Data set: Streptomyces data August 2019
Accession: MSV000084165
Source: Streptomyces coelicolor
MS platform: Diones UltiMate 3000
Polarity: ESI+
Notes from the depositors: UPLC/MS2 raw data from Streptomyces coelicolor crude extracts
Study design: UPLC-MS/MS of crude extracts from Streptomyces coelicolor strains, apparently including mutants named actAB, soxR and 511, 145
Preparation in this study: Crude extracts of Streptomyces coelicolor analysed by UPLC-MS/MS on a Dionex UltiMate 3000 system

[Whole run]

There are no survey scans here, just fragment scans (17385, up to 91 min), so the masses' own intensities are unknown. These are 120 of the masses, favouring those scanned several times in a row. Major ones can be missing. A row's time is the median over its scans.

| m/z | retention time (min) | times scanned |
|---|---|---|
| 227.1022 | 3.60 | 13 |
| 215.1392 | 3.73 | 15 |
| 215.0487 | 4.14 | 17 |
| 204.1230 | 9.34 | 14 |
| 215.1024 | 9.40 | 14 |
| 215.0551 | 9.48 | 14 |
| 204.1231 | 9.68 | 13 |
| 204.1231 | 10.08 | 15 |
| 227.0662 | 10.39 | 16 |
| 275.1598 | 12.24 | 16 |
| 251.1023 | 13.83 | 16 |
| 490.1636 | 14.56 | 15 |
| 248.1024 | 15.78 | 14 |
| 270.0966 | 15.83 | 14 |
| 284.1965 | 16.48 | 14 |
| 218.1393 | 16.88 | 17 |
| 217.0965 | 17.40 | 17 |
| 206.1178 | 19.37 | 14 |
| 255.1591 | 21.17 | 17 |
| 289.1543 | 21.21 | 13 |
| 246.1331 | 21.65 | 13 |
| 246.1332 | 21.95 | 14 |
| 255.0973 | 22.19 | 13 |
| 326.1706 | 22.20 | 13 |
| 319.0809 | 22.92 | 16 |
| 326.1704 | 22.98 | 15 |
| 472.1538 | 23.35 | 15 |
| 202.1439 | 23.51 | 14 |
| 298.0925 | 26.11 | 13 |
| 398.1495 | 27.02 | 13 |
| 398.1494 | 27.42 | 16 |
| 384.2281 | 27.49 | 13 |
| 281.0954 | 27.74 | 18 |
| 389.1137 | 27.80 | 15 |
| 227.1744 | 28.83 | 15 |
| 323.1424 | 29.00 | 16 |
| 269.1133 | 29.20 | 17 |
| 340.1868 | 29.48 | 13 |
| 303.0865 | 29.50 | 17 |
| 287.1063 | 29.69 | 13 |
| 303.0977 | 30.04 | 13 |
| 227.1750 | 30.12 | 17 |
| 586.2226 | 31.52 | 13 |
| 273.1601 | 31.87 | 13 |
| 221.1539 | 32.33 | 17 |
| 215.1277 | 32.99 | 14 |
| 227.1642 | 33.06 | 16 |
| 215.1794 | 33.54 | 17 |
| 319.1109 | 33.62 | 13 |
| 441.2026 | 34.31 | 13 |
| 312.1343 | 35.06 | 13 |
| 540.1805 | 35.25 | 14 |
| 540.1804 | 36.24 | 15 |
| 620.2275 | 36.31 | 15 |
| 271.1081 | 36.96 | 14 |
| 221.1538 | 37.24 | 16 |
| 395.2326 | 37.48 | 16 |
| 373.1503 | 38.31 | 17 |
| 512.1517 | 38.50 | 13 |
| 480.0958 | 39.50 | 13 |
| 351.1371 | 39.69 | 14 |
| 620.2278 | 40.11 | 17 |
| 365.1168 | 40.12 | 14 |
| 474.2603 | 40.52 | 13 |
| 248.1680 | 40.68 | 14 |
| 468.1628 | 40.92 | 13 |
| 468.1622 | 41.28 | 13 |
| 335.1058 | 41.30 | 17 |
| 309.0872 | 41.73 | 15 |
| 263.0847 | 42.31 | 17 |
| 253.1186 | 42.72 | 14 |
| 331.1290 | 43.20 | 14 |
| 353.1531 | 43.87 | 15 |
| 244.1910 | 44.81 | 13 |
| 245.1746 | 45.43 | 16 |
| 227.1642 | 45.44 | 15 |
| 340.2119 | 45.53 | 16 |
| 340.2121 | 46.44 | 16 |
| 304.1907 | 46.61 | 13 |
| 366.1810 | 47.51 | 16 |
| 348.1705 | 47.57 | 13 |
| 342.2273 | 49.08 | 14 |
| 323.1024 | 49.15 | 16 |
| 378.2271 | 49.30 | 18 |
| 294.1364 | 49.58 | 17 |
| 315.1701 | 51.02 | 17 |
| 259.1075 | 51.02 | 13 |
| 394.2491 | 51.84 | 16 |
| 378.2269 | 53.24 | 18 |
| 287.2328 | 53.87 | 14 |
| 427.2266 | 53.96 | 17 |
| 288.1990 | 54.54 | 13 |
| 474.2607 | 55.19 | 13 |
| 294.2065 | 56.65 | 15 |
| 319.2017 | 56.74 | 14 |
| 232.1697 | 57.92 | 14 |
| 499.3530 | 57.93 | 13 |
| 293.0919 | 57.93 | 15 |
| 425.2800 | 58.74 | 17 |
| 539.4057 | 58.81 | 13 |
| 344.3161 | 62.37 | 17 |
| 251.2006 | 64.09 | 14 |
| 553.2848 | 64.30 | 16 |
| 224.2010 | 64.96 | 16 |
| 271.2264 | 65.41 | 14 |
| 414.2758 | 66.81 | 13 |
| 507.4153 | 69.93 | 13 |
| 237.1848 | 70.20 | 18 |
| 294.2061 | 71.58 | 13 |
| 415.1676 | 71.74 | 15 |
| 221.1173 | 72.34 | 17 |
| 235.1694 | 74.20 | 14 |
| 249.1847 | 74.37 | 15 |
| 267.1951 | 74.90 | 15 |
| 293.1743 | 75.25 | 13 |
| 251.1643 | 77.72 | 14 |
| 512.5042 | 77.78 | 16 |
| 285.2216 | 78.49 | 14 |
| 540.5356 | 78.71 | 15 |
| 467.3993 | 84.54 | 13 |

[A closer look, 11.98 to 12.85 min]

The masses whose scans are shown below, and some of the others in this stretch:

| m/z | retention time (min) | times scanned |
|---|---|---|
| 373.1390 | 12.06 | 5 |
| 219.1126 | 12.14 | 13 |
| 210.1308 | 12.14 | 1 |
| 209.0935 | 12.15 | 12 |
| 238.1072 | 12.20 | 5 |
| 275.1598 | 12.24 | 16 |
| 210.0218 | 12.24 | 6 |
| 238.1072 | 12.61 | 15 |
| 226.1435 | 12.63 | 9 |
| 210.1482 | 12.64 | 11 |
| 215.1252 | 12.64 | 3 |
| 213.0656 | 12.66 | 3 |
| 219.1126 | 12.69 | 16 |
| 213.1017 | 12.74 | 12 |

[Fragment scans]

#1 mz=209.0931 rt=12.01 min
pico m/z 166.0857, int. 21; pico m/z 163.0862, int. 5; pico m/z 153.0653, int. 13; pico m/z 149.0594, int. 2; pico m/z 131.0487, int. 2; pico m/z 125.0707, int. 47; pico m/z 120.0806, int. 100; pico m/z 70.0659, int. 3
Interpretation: [M+H]+ of C10H12N2O3; best candidate, uncertain: N-carbamoylphenylalanine, NC(=O)NC(Cc1ccccc1)C(=O)O. Confidence 0.69. Likely class: Carboxylic acids and derivatives.
Candidates for C10H12N2O3 [M+H]+, with the chance of each:
  0.69 N-carbamoylphenylalanine, NC(=O)NC(Cc1ccccc1)C(=O)O
  0.31 other
Annotated peaks:
  166.0857 = C9H12NO2+ (HNCO lost)
  163.0862 = C9H11N2O+ (CH2O2 lost)
  153.0653 = C7H9N2O2+ (C3H4O lost)
  125.0707 = C6H9N2O+ (C4H4O2 lost)
  120.0806 = C8H10N+ (C2H3NO3 lost)

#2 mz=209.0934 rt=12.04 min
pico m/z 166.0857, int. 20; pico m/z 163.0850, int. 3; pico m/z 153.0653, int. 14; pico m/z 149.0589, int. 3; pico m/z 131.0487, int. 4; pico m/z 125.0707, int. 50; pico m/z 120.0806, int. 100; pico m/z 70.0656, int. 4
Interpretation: [M+H]+ of C10H12N2O3; best candidate, uncertain: N-carbamoylphenylalanine, NC(=O)NC(Cc1ccccc1)C(=O)O. Confidence 0.69. Likely class: Carboxylic acids and derivatives.
Candidates for C10H12N2O3 [M+H]+, with the chance of each:
  0.69 N-carbamoylphenylalanine, NC(=O)NC(Cc1ccccc1)C(=O)O
  0.31 other
Annotated peaks:
  166.0857 = C9H12NO2+ (HNCO lost)
  153.0653 = C7H9N2O2+ (C3H4O lost)
  125.0707 = C6H9N2O+ (C4H4O2 lost)
  120.0806 = C8H10N+ (C2H3NO3 lost)

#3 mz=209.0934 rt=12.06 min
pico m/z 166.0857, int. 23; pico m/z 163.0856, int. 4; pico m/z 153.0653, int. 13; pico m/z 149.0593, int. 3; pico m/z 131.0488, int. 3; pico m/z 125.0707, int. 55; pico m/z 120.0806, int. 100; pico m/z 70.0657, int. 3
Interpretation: [M+H]+ of C10H12N2O3; best candidate, uncertain: N-carbamoylphenylalanine, NC(=O)NC(Cc1ccccc1)C(=O)O. Confidence 0.69.
Candidates for C10H12N2O3 [M+H]+, with the chance of each:
  0.69 N-carbamoylphenylalanine, NC(=O)NC(Cc1ccccc1)C(=O)O
  0.31 other
Annotated peaks:
  166.0857 = C9H12NO2+ (HNCO lost)
  153.0653 = C7H9N2O2+ (C3H4O lost)
  125.0707 = C6H9N2O+ (C4H4O2 lost)
  120.0806 = C8H10N+ (C2H3NO3 lost)

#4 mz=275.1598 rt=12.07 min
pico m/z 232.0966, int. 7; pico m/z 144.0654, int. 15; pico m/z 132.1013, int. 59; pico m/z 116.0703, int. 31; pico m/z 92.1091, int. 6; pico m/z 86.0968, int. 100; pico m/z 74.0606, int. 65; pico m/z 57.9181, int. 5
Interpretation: Ion C12H23N2O5+, likely [M+H]+ of C12H22N2O5; structure open. Confidence 1.00.
Annotated peaks:
  144.0654 = C6H10NO3+
  132.1013 = C6H14NO2+
  116.0703 = C5H10NO2+
  86.0968 = C5H12N+
  74.0606 = C3H8NO+

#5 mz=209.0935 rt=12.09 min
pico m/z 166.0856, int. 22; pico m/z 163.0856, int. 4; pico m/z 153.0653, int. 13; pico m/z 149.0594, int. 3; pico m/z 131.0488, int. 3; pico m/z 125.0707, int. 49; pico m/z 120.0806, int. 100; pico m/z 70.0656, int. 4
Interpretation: [M+H]+ of C10H12N2O3; best candidate, uncertain: N-carbamoylphenylalanine, NC(=O)NC(Cc1ccccc1)C(=O)O. Confidence 0.69. Likely class: Carboxylic acids and derivatives.
Candidates for C10H12N2O3 [M+H]+, with the chance of each:
  0.69 N-carbamoylphenylalanine, NC(=O)NC(Cc1ccccc1)C(=O)O
  0.31 other
Annotated peaks:
  166.0856 = C9H12NO2+ (HNCO lost)
  163.0856 = C9H11N2O+ (CH2O2 lost)
  153.0653 = C7H9N2O2+ (C3H4O lost)
  125.0707 = C6H9N2O+ (C4H4O2 lost)
  120.0806 = C8H10N+ (C2H3NO3 lost)

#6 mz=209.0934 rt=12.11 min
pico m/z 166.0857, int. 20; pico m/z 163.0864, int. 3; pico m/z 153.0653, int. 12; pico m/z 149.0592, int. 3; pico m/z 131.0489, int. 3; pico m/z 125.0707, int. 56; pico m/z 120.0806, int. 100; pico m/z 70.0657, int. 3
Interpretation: [M+H]+ of C10H12N2O3; best candidate, uncertain: N-carbamoylphenylalanine, NC(=O)NC(Cc1ccccc1)C(=O)O. Confidence 0.69. Likely class: Carboxylic acids and derivatives.
Candidates for C10H12N2O3 [M+H]+, with the chance of each:
  0.69 N-carbamoylphenylalanine, NC(=O)NC(Cc1ccccc1)C(=O)O
  0.31 other
Annotated peaks:
  166.0857 = C9H12NO2+ (HNCO lost)
  153.0653 = C7H9N2O2+ (C3H4O lost)
  125.0707 = C6H9N2O+ (C4H4O2 lost)
  120.0806 = C8H10N+ (C2H3NO3 lost)

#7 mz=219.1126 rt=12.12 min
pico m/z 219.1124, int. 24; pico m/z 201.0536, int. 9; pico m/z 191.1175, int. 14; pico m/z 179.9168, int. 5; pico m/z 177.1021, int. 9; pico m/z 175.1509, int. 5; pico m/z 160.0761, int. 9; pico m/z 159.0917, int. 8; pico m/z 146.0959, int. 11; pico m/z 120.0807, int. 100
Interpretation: Ion C12H15N2O2+, likely [M+H]+ of C12H14N2O2; structure open. Confidence 0.88. Likely class: Carboxylic acids and derivatives.
Candidates for C12H14N2O2 [M+H]+, with the chance of each:
  0.31 Cyclo(L-Phe-Ala), CC1NC(=O)C(Cc2ccccc2)NC1=O
  0.69 other
Annotated peaks:
  219.1124 = C12H15N2O2+ (precursor)
  191.1175 = C11H15N2O+ (CO lost)
  177.1021 = C10H13N2O+ (C2H2O lost)
  160.0761 = C10H10NO+ (C2H5NO lost)
  159.0917 = C10H11N2+ (C2H4O2 lost)
  146.0959 = C10H12N+ (C2H3NO2 lost)
  120.0807 = C8H10N+ (C4H5NO2 lost)

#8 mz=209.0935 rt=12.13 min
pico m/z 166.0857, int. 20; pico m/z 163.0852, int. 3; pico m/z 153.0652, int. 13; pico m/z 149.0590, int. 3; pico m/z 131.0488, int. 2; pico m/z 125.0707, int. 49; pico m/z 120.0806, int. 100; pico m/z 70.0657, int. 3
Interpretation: [M+H]+ of C10H12N2O3; best candidate, uncertain: N-carbamoylphenylalanine, NC(=O)NC(Cc1ccccc1)C(=O)O. Confidence 0.69. Likely class: Carboxylic acids and derivatives.
Candidates for C10H12N2O3 [M+H]+, with the chance of each:
  0.69 N-carbamoylphenylalanine, NC(=O)NC(Cc1ccccc1)C(=O)O
  0.31 other
Annotated peaks:
  166.0857 = C9H12NO2+ (HNCO lost)
  153.0652 = C7H9N2O2+ (C3H4O lost)
  125.0707 = C6H9N2O+ (C4H4O2 lost)
  120.0806 = C8H10N+ (C2H3NO3 lost)

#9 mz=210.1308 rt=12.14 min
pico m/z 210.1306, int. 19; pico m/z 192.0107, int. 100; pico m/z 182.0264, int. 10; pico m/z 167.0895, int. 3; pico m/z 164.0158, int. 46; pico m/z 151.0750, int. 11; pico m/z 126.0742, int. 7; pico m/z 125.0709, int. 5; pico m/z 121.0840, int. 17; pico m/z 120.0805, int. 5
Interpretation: Tentative composition C11H17N2O2+. The selected precursor is its M+1 isotope peak.

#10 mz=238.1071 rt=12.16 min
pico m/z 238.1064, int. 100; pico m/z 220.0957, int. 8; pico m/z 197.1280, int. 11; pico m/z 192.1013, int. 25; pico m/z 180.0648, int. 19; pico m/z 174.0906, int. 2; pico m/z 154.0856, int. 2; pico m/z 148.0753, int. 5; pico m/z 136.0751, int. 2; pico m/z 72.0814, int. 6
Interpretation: Ion C12H16NO4+, likely [M+H]+ of C12H15NO4; structure open. Confidence 0.79.
Annotated peaks:
  238.1064 = C12H16NO4+ (precursor)
  220.0957 = C12H14NO3+ (H2O lost)
  192.1013 = C11H14NO2+ (CH2O2 lost)
  180.0648 = C9H10NO3+ (C3H6O lost)
  174.0906 = C11H12NO+ (CH2O2 + H2O lost)
  154.0856 = C8H12NO2+ (C4H4O2 lost)
  148.0753 = C9H10NO+ (C3H6O3 lost)
  136.0751 = C8H10NO+
  72.0814 = C4H10N+

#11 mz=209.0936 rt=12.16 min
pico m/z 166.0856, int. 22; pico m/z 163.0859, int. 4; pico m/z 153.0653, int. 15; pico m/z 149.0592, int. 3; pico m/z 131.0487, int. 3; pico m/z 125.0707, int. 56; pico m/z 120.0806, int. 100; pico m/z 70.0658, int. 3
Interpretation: [M+H]+ of C10H12N2O3; best candidate, uncertain: N-carbamoylphenylalanine, NC(=O)NC(Cc1ccccc1)C(=O)O. Confidence 0.69. Likely class: Carboxylic acids and derivatives.
Candidates for C10H12N2O3 [M+H]+, with the chance of each:
  0.69 N-carbamoylphenylalanine, NC(=O)NC(Cc1ccccc1)C(=O)O
  0.31 other
Annotated peaks:
  166.0856 = C9H12NO2+ (HNCO lost)
  163.0859 = C9H11N2O+ (CH2O2 lost)
  153.0653 = C7H9N2O2+ (C3H4O lost)
  125.0707 = C6H9N2O+ (C4H4O2 lost)
  120.0806 = C8H10N+ (C2H3NO3 lost)

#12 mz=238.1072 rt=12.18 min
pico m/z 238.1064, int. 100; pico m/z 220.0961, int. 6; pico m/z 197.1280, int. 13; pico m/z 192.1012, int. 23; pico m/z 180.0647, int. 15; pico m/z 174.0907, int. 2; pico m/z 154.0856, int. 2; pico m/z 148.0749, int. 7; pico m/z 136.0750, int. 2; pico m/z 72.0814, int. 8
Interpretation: Ion C12H16NO4+, likely [M+H]+ of C12H15NO4; structure open. Confidence 0.79.
Annotated peaks:
  238.1064 = C12H16NO4+ (precursor)
  220.0961 = C12H14NO3+ (H2O lost)
  192.1012 = C11H14NO2+ (CH2O2 lost)
  180.0647 = C9H10NO3+ (C3H6O lost)
  174.0907 = C11H12NO+ (CH2O2 + H2O lost)
  154.0856 = C8H12NO2+ (C4H4O2 lost)
  148.0749 = C9H10NO+ (C3H6O3 lost)
  136.0750 = C8H10NO+
  72.0814 = C4H10N+

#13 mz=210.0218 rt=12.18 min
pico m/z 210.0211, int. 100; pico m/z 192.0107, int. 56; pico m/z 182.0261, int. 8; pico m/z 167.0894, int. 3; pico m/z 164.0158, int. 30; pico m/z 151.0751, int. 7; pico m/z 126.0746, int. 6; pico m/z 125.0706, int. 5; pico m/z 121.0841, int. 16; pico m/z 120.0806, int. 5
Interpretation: Ion C9H8NO3S+, likely [M+H]+ of C9H7NO3S; structure open. Confidence 0.89.
Annotated peaks:
  210.0211 = C9H8NO3S+ (precursor)
  192.0107 = C9H6NO2S+ (H2O lost)
  182.0261 = C8H8NO2S+ (CO lost)
  164.0158 = C8H6NOS+ (CH2O2 lost)

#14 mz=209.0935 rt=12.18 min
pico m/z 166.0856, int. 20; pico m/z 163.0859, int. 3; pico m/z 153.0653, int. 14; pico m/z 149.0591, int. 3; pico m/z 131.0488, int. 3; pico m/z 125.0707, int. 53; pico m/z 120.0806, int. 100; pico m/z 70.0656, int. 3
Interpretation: [M+H]+ of C10H12N2O3; best candidate, uncertain: N-carbamoylphenylalanine, NC(=O)NC(Cc1ccccc1)C(=O)O. Confidence 0.69. Likely class: Carboxylic acids and derivatives.
Candidates for C10H12N2O3 [M+H]+, with the chance of each:
  0.69 N-carbamoylphenylalanine, NC(=O)NC(Cc1ccccc1)C(=O)O
  0.31 other
Annotated peaks:
  166.0856 = C9H12NO2+ (HNCO lost)
  153.0653 = C7H9N2O2+ (C3H4O lost)
  125.0707 = C6H9N2O+ (C4H4O2 lost)
  120.0806 = C8H10N+ (C2H3NO3 lost)

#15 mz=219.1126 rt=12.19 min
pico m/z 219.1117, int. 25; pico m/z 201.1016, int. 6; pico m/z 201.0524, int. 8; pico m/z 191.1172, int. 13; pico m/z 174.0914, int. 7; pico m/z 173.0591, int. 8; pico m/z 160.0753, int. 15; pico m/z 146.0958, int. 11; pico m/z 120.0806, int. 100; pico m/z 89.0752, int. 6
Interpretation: Ion C12H15N2O2+, likely [M+H]+ of C12H14N2O2; structure open. Confidence 0.87. Likely class: Carboxylic acids and derivatives.
Candidates for C12H14N2O2 [M+H]+, with the chance of each:
  0.31 Cyclo(L-Phe-Ala), CC1NC(=O)C(Cc2ccccc2)NC1=O
  0.69 other
Annotated peaks:
  219.1117 = C12H15N2O2+ (precursor)
  201.1016 = C12H13N2O+ (H2O lost)
  191.1172 = C11H15N2O+ (CO lost)
  174.0914 = C11H12NO+ (CH3NO lost)
  173.0591 = C11H9O2+ (CH6N2 lost)
  160.0753 = C10H10NO+ (C2H5NO lost)
  146.0958 = C10H12N+ (C2H3NO2 lost)
  120.0806 = C8H10N+ (C4H5NO2 lost)

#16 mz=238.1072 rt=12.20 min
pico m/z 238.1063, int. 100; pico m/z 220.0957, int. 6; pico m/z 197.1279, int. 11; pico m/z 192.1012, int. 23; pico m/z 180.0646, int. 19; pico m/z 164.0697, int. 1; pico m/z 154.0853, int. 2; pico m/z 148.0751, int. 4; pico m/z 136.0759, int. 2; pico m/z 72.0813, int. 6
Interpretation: Ion C12H16NO4+, likely [M+H]+ of C12H15NO4; structure open. Confidence 0.79.
Annotated peaks:
  238.1063 = C12H16NO4+ (precursor)
  220.0957 = C12H14NO3+ (H2O lost)
  192.1012 = C11H14NO2+ (CH2O2 lost)
  180.0646 = C9H10NO3+ (C3H6O lost)
  164.0697 = C9H10NO2+ (C3H6O2 lost)
  154.0853 = C8H12NO2+ (C4H4O2 lost)
  148.0751 = C9H10NO+ (C3H6O3 lost)
  136.0759 = C8H10NO+
  72.0813 = C4H10N+

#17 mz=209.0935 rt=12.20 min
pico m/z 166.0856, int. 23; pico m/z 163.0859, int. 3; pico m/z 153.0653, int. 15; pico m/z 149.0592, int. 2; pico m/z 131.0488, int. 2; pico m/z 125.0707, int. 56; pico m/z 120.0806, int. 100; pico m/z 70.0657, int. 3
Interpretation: [M+H]+ of C10H12N2O3; best candidate, uncertain: N-carbamoylphenylalanine, NC(=O)NC(Cc1ccccc1)C(=O)O. Confidence 0.69. Likely class: Carboxylic acids and derivatives.
Candidates for C10H12N2O3 [M+H]+, with the chance of each:
  0.69 N-carbamoylphenylalanine, NC(=O)NC(Cc1ccccc1)C(=O)O
  0.31 other
Annotated peaks:
  166.0856 = C9H12NO2+ (HNCO lost)
  153.0653 = C7H9N2O2+ (C3H4O lost)
  125.0707 = C6H9N2O+ (C4H4O2 lost)
  120.0806 = C8H10N+ (C2H3NO3 lost)

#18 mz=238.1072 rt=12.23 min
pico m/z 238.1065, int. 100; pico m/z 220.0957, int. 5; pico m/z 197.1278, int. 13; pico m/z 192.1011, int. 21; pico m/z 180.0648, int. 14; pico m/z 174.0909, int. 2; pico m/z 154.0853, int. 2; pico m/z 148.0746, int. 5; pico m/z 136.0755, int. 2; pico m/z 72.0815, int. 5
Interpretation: Ion C12H16NO4+, likely [M+H]+ of C12H15NO4; structure open. Confidence 0.79.
Annotated peaks:
  238.1065 = C12H16NO4+ (precursor)
  220.0957 = C12H14NO3+ (H2O lost)
  192.1011 = C11H14NO2+ (CH2O2 lost)
  180.0648 = C9H10NO3+ (C3H6O lost)
  174.0909 = C11H12NO+ (CH2O2 + H2O lost)
  154.0853 = C8H12NO2+ (C4H4O2 lost)
  148.0746 = C9H10NO+ (C3H6O3 lost)
  136.0755 = C8H10NO+
  72.0815 = C4H10N+

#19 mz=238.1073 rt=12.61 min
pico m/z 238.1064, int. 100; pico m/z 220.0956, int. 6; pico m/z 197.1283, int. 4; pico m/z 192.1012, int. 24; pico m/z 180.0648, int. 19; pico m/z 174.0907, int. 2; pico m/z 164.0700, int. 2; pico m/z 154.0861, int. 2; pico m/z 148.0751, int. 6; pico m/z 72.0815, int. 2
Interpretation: The ion is C12H16NO4+. Confidence 1.00.
Annotated peaks:
  238.1064 = C12H16NO4+ (precursor)
  220.0956 = C12H14NO3+ (H2O lost)
  192.1012 = C11H14NO2+ (CH2O2 lost)
  180.0648 = C9H10NO3+ (C3H6O lost)
  174.0907 = C11H12NO+ (CH2O2 + H2O lost)
  164.0700 = C9H10NO2+ (C3H6O2 lost)
  154.0861 = C8H12NO2+ (C4H4O2 lost)
  148.0751 = C9H10NO+ (C3H6O3 lost)
  72.0815 = C4H10N+

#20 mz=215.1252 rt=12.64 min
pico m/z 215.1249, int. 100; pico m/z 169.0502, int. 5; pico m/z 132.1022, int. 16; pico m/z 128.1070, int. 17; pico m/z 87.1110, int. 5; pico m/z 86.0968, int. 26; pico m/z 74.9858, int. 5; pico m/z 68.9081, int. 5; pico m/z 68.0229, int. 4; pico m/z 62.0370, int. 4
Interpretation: Small ions: 86.0968 C5H12N+, 68.0229 C2H2N3+.

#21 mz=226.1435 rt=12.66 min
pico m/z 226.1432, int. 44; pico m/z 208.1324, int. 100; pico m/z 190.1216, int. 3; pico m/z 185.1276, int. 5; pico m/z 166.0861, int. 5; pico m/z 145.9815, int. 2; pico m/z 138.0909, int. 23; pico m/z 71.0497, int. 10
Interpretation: Ion C12H20NO3+, likely [M+H]+ of C12H19NO3; structure open. Confidence 0.98.
Annotated peaks:
  226.1432 = C12H20NO3+ (precursor)
  208.1324 = C12H18NO2+ (H2O lost)
  166.0861 = C9H12NO2+ (C3H8O lost)
  138.0909 = C8H12NO+ (C4H8O2 lost)
  71.0497 = C4H7O+

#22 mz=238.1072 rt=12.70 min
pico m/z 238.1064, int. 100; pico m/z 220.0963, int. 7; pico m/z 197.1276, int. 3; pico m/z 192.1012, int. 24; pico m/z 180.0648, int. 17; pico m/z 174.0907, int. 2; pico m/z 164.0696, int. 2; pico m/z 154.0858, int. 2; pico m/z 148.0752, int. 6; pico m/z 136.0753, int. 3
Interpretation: The ion is C12H16NO4+. Confidence 1.00.
Annotated peaks:
  238.1064 = C12H16NO4+ (precursor)
  220.0963 = C12H14NO3+ (H2O lost)
  192.1012 = C11H14NO2+ (CH2O2 lost)
  180.0648 = C9H10NO3+ (C3H6O lost)
  174.0907 = C11H12NO+ (CH2O2 + H2O lost)
  164.0696 = C9H10NO2+ (C3H6O2 lost)
  154.0858 = C8H12NO2+ (C4H4O2 lost)
  148.0752 = C9H10NO+ (C3H6O3 lost)
  136.0753 = C8H10NO+

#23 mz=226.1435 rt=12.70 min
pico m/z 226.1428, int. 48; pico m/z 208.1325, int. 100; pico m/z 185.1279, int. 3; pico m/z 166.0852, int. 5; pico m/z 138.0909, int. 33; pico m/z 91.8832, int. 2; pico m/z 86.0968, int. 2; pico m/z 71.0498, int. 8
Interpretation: Ion C12H20NO3+, likely [M+H]+ of C12H19NO3; structure open. Confidence 0.98.
Annotated peaks:
  226.1428 = C12H20NO3+ (precursor)
  208.1325 = C12H18NO2+ (H2O lost)
  166.0852 = C9H12NO2+ (C3H8O lost)
  138.0909 = C8H12NO+ (C4H8O2 lost)
  71.0498 = C4H7O+

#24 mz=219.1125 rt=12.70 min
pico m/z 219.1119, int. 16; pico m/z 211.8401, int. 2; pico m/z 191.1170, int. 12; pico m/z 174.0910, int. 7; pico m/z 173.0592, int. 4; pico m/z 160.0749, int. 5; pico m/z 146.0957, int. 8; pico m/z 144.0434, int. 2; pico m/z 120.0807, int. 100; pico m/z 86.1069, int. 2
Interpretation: The ion is C12H15N2O2+. Confidence 1.00. Likely class: Carboxylic acids and derivatives.
Candidates for C12H14N2O2 [M+H]+, with the chance of each:
  0.46 Cyclo(L-Phe-Ala), CC1NC(=O)C(Cc2ccccc2)NC1=O
  0.54 other
Annotated peaks:
  219.1119 = C12H15N2O2+ (precursor)
  191.1170 = C11H15N2O+ (CO lost)
  174.0910 = C11H12NO+ (CH3NO lost)
  160.0749 = C10H10NO+ (C2H5NO lost)
  146.0957 = C10H12N+ (C2H3NO2 lost)
  120.0807 = C8H10N+ (C4H5NO2 lost)

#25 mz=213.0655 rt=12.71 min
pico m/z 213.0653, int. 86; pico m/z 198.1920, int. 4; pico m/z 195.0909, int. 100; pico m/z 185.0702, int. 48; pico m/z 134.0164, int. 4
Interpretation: The ion is C12H9N2O2+. This scan alone may not settle the call.

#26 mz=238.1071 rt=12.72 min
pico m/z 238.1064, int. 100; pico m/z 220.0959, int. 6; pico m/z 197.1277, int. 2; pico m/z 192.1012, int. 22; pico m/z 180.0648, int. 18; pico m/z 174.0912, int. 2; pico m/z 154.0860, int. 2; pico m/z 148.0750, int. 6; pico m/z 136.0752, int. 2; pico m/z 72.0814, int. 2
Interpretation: The ion is C12H16NO4+. Confidence 1.00.
Annotated peaks:
  238.1064 = C12H16NO4+ (precursor)
  220.0959 = C12H14NO3+ (H2O lost)
  192.1012 = C11H14NO2+ (CH2O2 lost)
  180.0648 = C9H10NO3+ (C3H6O lost)
  174.0912 = C11H12NO+ (CH2O2 + H2O lost)
  154.0860 = C8H12NO2+ (C4H4O2 lost)
  148.0750 = C9H10NO+ (C3H6O3 lost)
  136.0752 = C8H10NO+
  72.0814 = C4H10N+

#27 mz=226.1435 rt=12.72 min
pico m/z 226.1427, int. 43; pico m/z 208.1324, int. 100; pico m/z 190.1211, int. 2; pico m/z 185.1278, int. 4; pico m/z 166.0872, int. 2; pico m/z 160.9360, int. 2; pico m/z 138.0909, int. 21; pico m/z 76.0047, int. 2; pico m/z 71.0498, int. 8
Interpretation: Ion C12H20NO3+, likely [M+H]+ of C12H19NO3; structure open. Confidence 0.98.
Annotated peaks:
  226.1427 = C12H20NO3+ (precursor)
  208.1324 = C12H18NO2+ (H2O lost)
  138.0909 = C8H12NO+ (C4H8O2 lost)
  71.0498 = C4H7O+

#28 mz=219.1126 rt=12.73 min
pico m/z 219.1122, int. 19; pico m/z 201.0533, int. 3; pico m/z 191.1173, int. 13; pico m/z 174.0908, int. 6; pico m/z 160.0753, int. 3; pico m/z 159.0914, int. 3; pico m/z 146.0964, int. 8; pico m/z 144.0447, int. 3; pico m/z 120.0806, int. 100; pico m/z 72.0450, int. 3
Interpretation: The ion is C12H15N2O2+. Confidence 1.00. Likely class: Carboxylic acids and derivatives.
Candidates for C12H14N2O2 [M+H]+, with the chance of each:
  0.46 Cyclo(L-Phe-Ala), CC1NC(=O)C(Cc2ccccc2)NC1=O
  0.54 other
Annotated peaks:
  219.1122 = C12H15N2O2+ (precursor)
  191.1173 = C11H15N2O+ (CO lost)
  174.0908 = C11H12NO+ (CH3NO lost)
  146.0964 = C10H12N+ (C2H3NO2 lost)
  120.0806 = C8H10N+ (C4H5NO2 lost)

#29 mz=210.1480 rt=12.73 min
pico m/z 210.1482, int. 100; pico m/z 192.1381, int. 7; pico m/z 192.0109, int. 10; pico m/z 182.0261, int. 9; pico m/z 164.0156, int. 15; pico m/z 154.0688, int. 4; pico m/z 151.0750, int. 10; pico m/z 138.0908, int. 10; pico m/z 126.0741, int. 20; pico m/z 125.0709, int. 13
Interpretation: Ion C12H20NO2+, likely [M+H]+ of C12H19NO2; structure open.

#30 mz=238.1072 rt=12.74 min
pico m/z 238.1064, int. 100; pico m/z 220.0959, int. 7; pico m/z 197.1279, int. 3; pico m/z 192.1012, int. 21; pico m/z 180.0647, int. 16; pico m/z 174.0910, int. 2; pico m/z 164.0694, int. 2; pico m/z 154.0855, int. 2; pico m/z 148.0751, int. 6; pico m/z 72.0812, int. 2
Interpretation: The ion is C12H16NO4+. Confidence 1.00.
Annotated peaks:
  238.1064 = C12H16NO4+ (precursor)
  220.0959 = C12H14NO3+ (H2O lost)
  192.1012 = C11H14NO2+ (CH2O2 lost)
  180.0647 = C9H10NO3+ (C3H6O lost)
  174.0910 = C11H12NO+ (CH2O2 + H2O lost)
  164.0694 = C9H10NO2+ (C3H6O2 lost)
  154.0855 = C8H12NO2+ (C4H4O2 lost)
  148.0751 = C9H10NO+ (C3H6O3 lost)
  72.0812 = C4H10N+

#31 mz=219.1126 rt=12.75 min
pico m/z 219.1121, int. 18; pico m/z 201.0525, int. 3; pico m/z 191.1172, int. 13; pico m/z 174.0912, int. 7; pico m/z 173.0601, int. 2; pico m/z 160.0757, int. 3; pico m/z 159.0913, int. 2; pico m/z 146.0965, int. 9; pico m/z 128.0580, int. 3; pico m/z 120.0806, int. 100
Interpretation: The ion is C12H15N2O2+. Confidence 1.00. Likely class: Carboxylic acids and derivatives.
Candidates for C12H14N2O2 [M+H]+, with the chance of each:
  0.46 Cyclo(L-Phe-Ala), CC1NC(=O)C(Cc2ccccc2)NC1=O
  0.54 other
Annotated peaks:
  219.1121 = C12H15N2O2+ (precursor)
  191.1172 = C11H15N2O+ (CO lost)
  174.0912 = C11H12NO+ (CH3NO lost)
  146.0965 = C10H12N+ (C2H3NO2 lost)
  120.0806 = C8H10N+ (C4H5NO2 lost)

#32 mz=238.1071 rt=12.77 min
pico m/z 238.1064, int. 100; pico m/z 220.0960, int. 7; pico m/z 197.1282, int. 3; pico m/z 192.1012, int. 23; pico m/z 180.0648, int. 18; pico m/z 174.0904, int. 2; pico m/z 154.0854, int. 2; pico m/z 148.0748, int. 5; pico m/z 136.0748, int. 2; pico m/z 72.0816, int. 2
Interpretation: The ion is C12H16NO4+. Confidence 1.00.
Annotated peaks:
  238.1064 = C12H16NO4+ (precursor)
  220.0960 = C12H14NO3+ (H2O lost)
  192.1012 = C11H14NO2+ (CH2O2 lost)
  180.0648 = C9H10NO3+ (C3H6O lost)
  174.0904 = C11H12NO+ (CH2O2 + H2O lost)
  154.0854 = C8H12NO2+ (C4H4O2 lost)
  148.0748 = C9H10NO+ (C3H6O3 lost)
  136.0748 = C8H10NO+
  72.0816 = C4H10N+

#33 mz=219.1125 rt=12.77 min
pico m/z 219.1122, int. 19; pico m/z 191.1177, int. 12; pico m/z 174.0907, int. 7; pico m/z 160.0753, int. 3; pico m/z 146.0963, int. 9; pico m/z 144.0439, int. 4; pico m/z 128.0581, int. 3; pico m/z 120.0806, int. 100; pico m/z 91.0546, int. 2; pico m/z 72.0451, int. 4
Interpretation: The ion is C12H15N2O2+. Confidence 1.00. Likely class: Carboxylic acids and derivatives.
Candidates for C12H14N2O2 [M+H]+, with the chance of each:
  0.46 Cyclo(L-Phe-Ala), CC1NC(=O)C(Cc2ccccc2)NC1=O
  0.54 other
Annotated peaks:
  219.1122 = C12H15N2O2+ (precursor)
  191.1177 = C11H15N2O+ (CO lost)
  174.0907 = C11H12NO+ (CH3NO lost)
  146.0963 = C10H12N+ (C2H3NO2 lost)
  120.0806 = C8H10N+ (C4H5NO2 lost)
  72.0451 = C3H6NO+

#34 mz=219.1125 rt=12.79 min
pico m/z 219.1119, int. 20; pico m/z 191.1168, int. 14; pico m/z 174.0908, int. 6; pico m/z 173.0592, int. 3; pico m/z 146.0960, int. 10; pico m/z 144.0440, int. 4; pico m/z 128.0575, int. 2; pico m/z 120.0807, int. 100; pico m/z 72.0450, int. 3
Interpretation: The ion is C12H15N2O2+. Confidence 1.00. Likely class: Carboxylic acids and derivatives.
Candidates for C12H14N2O2 [M+H]+, with the chance of each:
  0.46 Cyclo(L-Phe-Ala), CC1NC(=O)C(Cc2ccccc2)NC1=O
  0.54 other
Annotated peaks:
  219.1119 = C12H15N2O2+ (precursor)
  191.1168 = C11H15N2O+ (CO lost)
  174.0908 = C11H12NO+ (CH3NO lost)
  146.0960 = C10H12N+ (C2H3NO2 lost)
  120.0807 = C8H10N+ (C4H5NO2 lost)

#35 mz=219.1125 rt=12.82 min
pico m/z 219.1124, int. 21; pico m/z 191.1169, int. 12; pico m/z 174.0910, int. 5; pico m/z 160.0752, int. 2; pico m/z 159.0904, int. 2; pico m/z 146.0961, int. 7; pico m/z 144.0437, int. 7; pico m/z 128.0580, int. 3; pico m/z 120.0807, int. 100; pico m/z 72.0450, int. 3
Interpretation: The ion is C12H15N2O2+. Confidence 1.00.
Candidates for C12H14N2O2 [M+H]+, with the chance of each:
  0.46 Cyclo(L-Phe-Ala), CC1NC(=O)C(Cc2ccccc2)NC1=O
  0.54 other
Annotated peaks:
  219.1124 = C12H15N2O2+ (precursor)
  191.1169 = C11H15N2O+ (CO lost)
  174.0910 = C11H12NO+ (CH3NO lost)
  146.0961 = C10H12N+ (C2H3NO2 lost)
  144.0437 = C9H6NO+ (C3H9NO lost)
  120.0807 = C8H10N+ (C4H5NO2 lost)

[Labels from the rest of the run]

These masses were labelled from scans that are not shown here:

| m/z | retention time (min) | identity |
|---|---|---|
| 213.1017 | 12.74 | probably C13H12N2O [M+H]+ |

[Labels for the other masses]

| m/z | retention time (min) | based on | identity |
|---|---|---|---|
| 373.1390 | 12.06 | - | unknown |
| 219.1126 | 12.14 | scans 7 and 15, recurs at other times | probably C12H14N2O2 [M+H]+ (perhaps background, or a peak's tail) |
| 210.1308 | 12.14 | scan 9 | perhaps an isotope peak of C11H17N2O2+ |
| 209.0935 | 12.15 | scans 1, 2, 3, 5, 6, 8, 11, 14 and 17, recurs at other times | tentatively N-carbamoylphenylalanine, C10H12N2O3 [M+H]+ (perhaps background, or a peak's tail) |
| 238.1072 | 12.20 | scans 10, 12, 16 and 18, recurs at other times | probably C12H15NO4 [M+H]+ (perhaps background, or a peak's tail) |
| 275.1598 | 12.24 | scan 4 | probably C12H22N2O5 [M+H]+ |
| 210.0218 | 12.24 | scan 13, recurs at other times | probably C9H7NO3S [M+H]+ (perhaps background, or a peak's tail) |
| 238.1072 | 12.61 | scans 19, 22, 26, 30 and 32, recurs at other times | C12H16NO4+ (perhaps background, or a peak's tail) |
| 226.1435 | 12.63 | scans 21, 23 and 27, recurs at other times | probably C12H19NO3 [M+H]+ (perhaps background, or a peak's tail) |
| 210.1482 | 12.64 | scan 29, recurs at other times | probably C12H19NO2 [M+H]+ (perhaps background, or a peak's tail) |
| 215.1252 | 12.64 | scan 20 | unknown |
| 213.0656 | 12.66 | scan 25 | probably C12H9N2O2+ |
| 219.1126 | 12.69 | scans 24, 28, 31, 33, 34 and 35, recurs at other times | C12H15N2O2+ (perhaps background, or a peak's tail) |